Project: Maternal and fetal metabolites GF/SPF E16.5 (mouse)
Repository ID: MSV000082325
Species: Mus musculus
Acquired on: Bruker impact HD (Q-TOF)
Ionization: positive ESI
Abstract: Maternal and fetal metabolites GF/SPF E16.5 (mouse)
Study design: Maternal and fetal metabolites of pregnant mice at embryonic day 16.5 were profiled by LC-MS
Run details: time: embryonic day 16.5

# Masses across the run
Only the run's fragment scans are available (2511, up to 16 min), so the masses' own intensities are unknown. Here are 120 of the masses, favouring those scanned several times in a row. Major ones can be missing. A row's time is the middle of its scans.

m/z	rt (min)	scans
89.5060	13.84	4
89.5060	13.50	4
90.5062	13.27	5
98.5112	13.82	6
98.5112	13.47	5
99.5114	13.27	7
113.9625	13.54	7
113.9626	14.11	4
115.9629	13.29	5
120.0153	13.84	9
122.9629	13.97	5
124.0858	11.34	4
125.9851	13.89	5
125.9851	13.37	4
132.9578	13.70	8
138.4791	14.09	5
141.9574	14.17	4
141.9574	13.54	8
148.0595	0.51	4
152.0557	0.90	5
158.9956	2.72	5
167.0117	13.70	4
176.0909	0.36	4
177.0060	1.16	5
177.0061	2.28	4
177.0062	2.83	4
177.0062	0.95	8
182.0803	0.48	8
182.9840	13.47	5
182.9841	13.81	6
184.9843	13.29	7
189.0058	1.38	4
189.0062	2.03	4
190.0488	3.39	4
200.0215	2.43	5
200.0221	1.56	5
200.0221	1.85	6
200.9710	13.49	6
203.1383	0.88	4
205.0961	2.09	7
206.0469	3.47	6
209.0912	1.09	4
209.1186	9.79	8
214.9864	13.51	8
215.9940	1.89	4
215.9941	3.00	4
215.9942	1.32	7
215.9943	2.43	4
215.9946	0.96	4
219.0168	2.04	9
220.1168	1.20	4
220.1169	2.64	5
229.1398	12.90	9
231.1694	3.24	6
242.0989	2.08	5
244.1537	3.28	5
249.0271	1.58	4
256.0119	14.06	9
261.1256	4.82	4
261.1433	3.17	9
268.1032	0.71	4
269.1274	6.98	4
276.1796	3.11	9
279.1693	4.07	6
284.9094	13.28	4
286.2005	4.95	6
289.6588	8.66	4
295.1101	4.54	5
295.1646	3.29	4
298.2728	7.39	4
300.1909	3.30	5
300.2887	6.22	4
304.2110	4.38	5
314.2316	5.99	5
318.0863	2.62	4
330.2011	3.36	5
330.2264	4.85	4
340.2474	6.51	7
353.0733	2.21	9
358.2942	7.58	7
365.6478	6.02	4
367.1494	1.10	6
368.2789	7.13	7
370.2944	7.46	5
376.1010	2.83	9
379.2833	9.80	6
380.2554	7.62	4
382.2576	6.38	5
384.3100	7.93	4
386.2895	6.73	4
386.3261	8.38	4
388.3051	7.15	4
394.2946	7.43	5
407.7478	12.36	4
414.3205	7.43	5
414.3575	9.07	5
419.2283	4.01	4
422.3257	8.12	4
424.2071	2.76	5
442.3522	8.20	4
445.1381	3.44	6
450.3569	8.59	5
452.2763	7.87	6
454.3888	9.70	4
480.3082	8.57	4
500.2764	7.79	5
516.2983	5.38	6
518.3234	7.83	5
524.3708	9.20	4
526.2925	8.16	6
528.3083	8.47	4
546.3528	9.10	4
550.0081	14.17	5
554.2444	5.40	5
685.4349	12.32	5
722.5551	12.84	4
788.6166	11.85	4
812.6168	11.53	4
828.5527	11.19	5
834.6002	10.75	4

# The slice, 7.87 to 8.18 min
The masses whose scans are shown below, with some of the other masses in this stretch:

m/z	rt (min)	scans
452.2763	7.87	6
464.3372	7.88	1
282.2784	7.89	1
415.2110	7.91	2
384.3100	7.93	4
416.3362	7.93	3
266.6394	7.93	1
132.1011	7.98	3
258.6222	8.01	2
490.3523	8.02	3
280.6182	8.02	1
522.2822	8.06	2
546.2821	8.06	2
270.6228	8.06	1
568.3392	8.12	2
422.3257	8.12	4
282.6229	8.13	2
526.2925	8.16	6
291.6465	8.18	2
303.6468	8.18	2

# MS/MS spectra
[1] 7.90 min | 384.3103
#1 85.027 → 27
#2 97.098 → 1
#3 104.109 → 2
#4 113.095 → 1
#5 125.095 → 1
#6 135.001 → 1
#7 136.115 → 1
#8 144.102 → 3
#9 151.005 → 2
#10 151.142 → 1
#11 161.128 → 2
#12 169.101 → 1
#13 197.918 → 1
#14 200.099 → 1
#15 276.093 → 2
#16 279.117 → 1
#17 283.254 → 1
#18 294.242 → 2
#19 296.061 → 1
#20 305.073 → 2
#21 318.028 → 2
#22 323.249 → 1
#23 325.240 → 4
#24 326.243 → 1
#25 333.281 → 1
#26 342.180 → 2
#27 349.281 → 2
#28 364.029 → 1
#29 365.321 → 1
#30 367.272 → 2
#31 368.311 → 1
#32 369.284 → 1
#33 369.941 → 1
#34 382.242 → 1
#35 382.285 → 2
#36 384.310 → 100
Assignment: Best ion formula, uncertain: C22H42NO4+. (p = 0.61). Likely class: Fatty Acyls.
Fragment ions: 85.027 C4H5O2+; 113.095 C7H13O+; 125.095 C8H13O+; 169.101 C13H13+; 294.242 C18H32NO2+ (C4H10O2 lost); 384.310 precursor

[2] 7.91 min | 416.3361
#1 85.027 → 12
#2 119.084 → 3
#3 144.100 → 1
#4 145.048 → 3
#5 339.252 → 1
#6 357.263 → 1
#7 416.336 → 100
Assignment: CAR 16:0;O, C23H45NO5, [M+H]+; acylcarnitine by its class-specific fragments.
Fragment ions: 85.027 C4H5O2+; 119.084 C9H11+; 144.100 C7H14NO2+; 145.048 C6H9O4+; 339.252 C20H35O4+; 357.263 C20H37O5+ (C3H9N lost); 416.336 precursor

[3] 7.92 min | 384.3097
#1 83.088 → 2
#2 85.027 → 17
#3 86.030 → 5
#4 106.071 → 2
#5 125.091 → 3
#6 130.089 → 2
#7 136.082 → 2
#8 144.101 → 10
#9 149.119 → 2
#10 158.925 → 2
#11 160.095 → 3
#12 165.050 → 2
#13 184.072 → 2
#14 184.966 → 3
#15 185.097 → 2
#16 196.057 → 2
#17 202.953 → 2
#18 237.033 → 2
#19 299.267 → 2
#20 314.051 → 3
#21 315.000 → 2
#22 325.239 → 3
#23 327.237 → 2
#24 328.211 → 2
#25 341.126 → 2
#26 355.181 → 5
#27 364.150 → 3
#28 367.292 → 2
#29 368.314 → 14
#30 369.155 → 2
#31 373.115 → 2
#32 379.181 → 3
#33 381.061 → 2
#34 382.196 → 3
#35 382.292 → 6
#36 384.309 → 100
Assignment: Best ion formula, uncertain: C22H42NO4+.

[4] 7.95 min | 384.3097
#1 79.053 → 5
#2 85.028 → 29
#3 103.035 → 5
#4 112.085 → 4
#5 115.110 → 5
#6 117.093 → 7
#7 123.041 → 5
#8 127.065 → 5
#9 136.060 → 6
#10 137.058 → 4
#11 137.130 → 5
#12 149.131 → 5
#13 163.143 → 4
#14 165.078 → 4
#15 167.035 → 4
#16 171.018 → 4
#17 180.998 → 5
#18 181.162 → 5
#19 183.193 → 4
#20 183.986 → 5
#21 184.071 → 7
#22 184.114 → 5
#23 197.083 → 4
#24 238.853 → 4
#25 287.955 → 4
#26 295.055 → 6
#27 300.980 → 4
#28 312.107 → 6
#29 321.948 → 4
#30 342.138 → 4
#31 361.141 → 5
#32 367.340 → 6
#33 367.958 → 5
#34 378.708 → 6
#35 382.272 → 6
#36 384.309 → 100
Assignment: Best ion formula, uncertain: C22H42NO4+.

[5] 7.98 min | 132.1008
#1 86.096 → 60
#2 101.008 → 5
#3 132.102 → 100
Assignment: Ion C6H14NO2+, likely [M+H]+ of C6H13NO2; structure open. (p = 0.92). Likely class: Carboxylic acids and derivatives. A better scan would help confirm this.
Chance of each structure for C6H13NO2 [M+H]+: Isoleucine, CCC(C)C(N)C(=O)O 19%; Leucine, CC(C)CC(N)C(=O)O 4%; not listed 77%
Fragment ions: 86.096 C5H12N+ (CH2O2 lost); 132.102 precursor

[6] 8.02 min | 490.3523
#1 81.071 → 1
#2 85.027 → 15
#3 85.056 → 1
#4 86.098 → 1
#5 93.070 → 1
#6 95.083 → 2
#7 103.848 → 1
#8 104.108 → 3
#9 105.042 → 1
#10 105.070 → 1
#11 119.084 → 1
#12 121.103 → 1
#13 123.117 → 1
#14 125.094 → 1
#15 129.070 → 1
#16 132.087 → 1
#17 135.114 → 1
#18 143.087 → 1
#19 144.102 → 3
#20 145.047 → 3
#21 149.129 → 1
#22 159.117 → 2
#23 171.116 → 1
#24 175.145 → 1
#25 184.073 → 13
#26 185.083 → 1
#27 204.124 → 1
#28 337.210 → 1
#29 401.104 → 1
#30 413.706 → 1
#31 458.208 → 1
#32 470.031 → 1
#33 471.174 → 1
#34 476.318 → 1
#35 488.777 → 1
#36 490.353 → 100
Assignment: By mass alone: 171.116 C13H15+, 159.117 C12H15+, 144.102 C7H14NO2+, 123.117 C9H15+, 93.070 C7H9+. No confident formula. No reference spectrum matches.

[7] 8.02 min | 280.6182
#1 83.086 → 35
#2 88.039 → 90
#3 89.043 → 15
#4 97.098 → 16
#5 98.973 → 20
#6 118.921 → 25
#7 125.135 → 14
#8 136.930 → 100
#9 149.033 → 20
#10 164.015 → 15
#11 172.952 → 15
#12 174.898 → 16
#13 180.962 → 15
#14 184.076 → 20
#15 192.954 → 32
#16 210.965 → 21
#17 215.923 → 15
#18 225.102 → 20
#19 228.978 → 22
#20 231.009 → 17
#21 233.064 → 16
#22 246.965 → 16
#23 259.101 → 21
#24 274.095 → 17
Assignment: No confident formula. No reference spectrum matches.

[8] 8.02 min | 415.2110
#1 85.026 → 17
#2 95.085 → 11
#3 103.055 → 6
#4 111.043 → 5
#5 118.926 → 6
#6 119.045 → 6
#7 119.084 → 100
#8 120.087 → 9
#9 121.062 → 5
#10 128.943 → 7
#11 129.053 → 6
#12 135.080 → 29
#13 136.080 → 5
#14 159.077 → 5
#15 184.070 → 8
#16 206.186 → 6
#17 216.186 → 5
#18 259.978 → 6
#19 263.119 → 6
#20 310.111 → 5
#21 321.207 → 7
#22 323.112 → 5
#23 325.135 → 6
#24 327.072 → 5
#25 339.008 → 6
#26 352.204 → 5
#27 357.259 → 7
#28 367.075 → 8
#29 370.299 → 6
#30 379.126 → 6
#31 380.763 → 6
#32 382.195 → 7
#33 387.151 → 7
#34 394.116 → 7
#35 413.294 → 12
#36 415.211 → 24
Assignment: Best ion formula, uncertain: C24H31O6+. (p = 0.87).
Fragment ions: 85.026 C4H5O2+; 95.085 C7H11+; 103.055 C8H7+; 111.043 C6H7O2+; 119.084 C9H11+; 129.053 C6H9O3+; 135.080 C9H11O+; 415.211 precursor

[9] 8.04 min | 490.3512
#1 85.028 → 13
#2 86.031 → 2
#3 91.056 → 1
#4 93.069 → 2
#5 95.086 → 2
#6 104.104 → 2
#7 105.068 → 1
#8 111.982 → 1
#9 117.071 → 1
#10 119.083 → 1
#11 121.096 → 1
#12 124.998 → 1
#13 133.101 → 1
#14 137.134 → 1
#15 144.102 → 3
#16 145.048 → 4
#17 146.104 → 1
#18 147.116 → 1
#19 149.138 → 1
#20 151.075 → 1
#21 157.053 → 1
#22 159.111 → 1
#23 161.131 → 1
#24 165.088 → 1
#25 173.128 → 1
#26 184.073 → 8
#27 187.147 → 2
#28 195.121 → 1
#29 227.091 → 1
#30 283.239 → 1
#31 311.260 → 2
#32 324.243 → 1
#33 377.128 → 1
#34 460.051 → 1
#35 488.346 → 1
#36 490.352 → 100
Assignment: By mass alone: 149.138 C5H17N4O+, 147.116 C11H15+, 144.102 C7H14NO2+, 133.101 C10H13+, 95.086 C7H11+. No confident formula. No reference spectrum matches.

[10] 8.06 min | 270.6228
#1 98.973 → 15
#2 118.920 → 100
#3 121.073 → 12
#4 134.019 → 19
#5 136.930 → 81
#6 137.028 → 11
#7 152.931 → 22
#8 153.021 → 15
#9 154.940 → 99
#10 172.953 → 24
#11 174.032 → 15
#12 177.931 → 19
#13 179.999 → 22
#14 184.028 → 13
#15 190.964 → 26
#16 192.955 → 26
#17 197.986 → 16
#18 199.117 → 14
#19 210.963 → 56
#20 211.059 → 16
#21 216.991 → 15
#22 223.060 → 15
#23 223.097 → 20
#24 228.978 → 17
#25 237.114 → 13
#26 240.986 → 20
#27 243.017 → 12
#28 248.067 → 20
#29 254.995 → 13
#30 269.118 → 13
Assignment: Likely inorganic or metal-containing ion. A better scan would help confirm this. (p = 0.78)

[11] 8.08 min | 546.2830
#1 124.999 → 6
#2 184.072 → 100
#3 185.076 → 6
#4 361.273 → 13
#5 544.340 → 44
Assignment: Tentatively the lipid LPC 18:5;O2 (C26H44NO9P, [M+H]+). (p = 0.54).
Fragment ions: 124.999 C2H6O4P+; 184.072 C5H15NO4P+; 361.273 C23H37O3+

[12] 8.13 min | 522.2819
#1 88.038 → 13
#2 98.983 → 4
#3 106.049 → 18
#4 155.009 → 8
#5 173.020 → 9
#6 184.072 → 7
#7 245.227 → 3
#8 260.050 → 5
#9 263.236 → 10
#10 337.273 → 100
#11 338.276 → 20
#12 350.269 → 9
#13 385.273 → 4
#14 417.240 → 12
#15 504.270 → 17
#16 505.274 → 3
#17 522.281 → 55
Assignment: Tentatively the lipid LPS 18:2 (C24H44NO9P, [M+H]+). A better scan would help confirm this. (p = 0.54).
Fragment ions: 88.038 C3H6NO2+; 106.049 C3H8NO3+; 155.009 C3H8O5P+; 173.020 C3H10O6P+; 184.072 C5H15NO4P+; 263.236 C18H31O+; 337.273 C21H37O3+; 350.269 C21H36NO3+; 417.240 C21H38O6P+; 504.270 C24H43NO8P+ (H2O lost); 522.281 precursor

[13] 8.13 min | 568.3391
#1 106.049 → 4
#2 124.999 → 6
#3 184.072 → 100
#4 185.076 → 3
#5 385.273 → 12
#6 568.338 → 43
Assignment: Ion C30H51NO7P+, likely [M+H]+ of C30H50NO7P; structure open. (p = 0.88).
Fragment ions: 106.049 C3H8NO3+; 124.999 C2H6O4P+; 184.072 C5H15NO4P+; 385.273 C25H37O3+; 568.338 precursor

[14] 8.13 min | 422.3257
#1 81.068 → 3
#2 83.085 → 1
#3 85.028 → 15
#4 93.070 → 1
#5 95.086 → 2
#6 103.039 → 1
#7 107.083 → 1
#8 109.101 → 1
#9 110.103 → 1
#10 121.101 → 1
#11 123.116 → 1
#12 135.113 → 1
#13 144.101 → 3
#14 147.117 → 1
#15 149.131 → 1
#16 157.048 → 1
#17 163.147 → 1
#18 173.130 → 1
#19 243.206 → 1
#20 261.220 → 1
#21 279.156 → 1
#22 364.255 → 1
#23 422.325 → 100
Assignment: Ion formula C25H44NO4+; adduct and structure open. (p = 1.00).
Fragment ions: 81.068 C6H9+; 83.085 C6H11+; 85.028 C4H5O2+; 93.070 C7H9+; 95.086 C7H11+; 109.101 C8H13+; 121.101 C9H13+; 123.116 C9H15+; 144.101 C7H14NO2+; 149.131 C11H17+; 157.048 C7H9O4+; 163.147 C12H19+; 173.130 C13H17+; 261.220 C18H29O+; 422.325 precursor

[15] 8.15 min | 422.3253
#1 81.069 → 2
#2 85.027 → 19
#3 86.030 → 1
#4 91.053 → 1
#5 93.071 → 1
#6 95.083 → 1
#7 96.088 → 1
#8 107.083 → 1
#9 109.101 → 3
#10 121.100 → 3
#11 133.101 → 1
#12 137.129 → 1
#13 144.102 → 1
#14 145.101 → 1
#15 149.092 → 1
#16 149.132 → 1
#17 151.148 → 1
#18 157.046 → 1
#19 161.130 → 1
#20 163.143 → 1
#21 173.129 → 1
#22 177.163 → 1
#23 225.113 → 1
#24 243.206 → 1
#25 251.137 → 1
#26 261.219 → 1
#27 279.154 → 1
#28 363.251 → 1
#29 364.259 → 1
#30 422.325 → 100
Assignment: Lipid: CAR 18:3 (C25H43NO4, [M+H]+). The chain is known only by its carbons and double bonds.
Fragment ions: 81.069 C6H9+; 85.027 C4H5O2+; 91.053 C7H7+; 109.101 C8H13+; 121.100 C9H13+; 144.102 C7H14NO2+; 261.219 C18H29O+; 363.251 C22H35O4+ (C3H9N lost); 422.325 precursor

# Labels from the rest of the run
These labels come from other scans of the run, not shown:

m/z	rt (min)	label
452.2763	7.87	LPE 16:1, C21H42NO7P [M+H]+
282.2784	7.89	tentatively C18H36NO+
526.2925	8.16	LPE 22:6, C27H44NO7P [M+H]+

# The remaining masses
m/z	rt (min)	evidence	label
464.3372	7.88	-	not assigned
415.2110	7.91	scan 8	tentatively C24H31O6+
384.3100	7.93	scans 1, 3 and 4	tentatively C22H42NO4+
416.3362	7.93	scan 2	CAR 16:0;O, C23H45NO5 [M+H]+
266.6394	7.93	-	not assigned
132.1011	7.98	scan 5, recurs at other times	probably C6H13NO2 [M+H]+ (perhaps background, or a peak's tail)
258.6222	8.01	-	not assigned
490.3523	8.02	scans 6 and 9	not assigned
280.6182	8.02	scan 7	not assigned
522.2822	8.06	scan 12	tentatively LPS 18:2, C24H44NO9P [M+H]+
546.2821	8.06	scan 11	tentatively LPC 18:5;O2, C26H44NO9P [M+H]+
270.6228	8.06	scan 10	probably an inorganic or metal-containing ion
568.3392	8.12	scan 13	probably C30H50NO7P [M+H]+
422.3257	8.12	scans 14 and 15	CAR 18:3, C25H43NO4 [M+H]+
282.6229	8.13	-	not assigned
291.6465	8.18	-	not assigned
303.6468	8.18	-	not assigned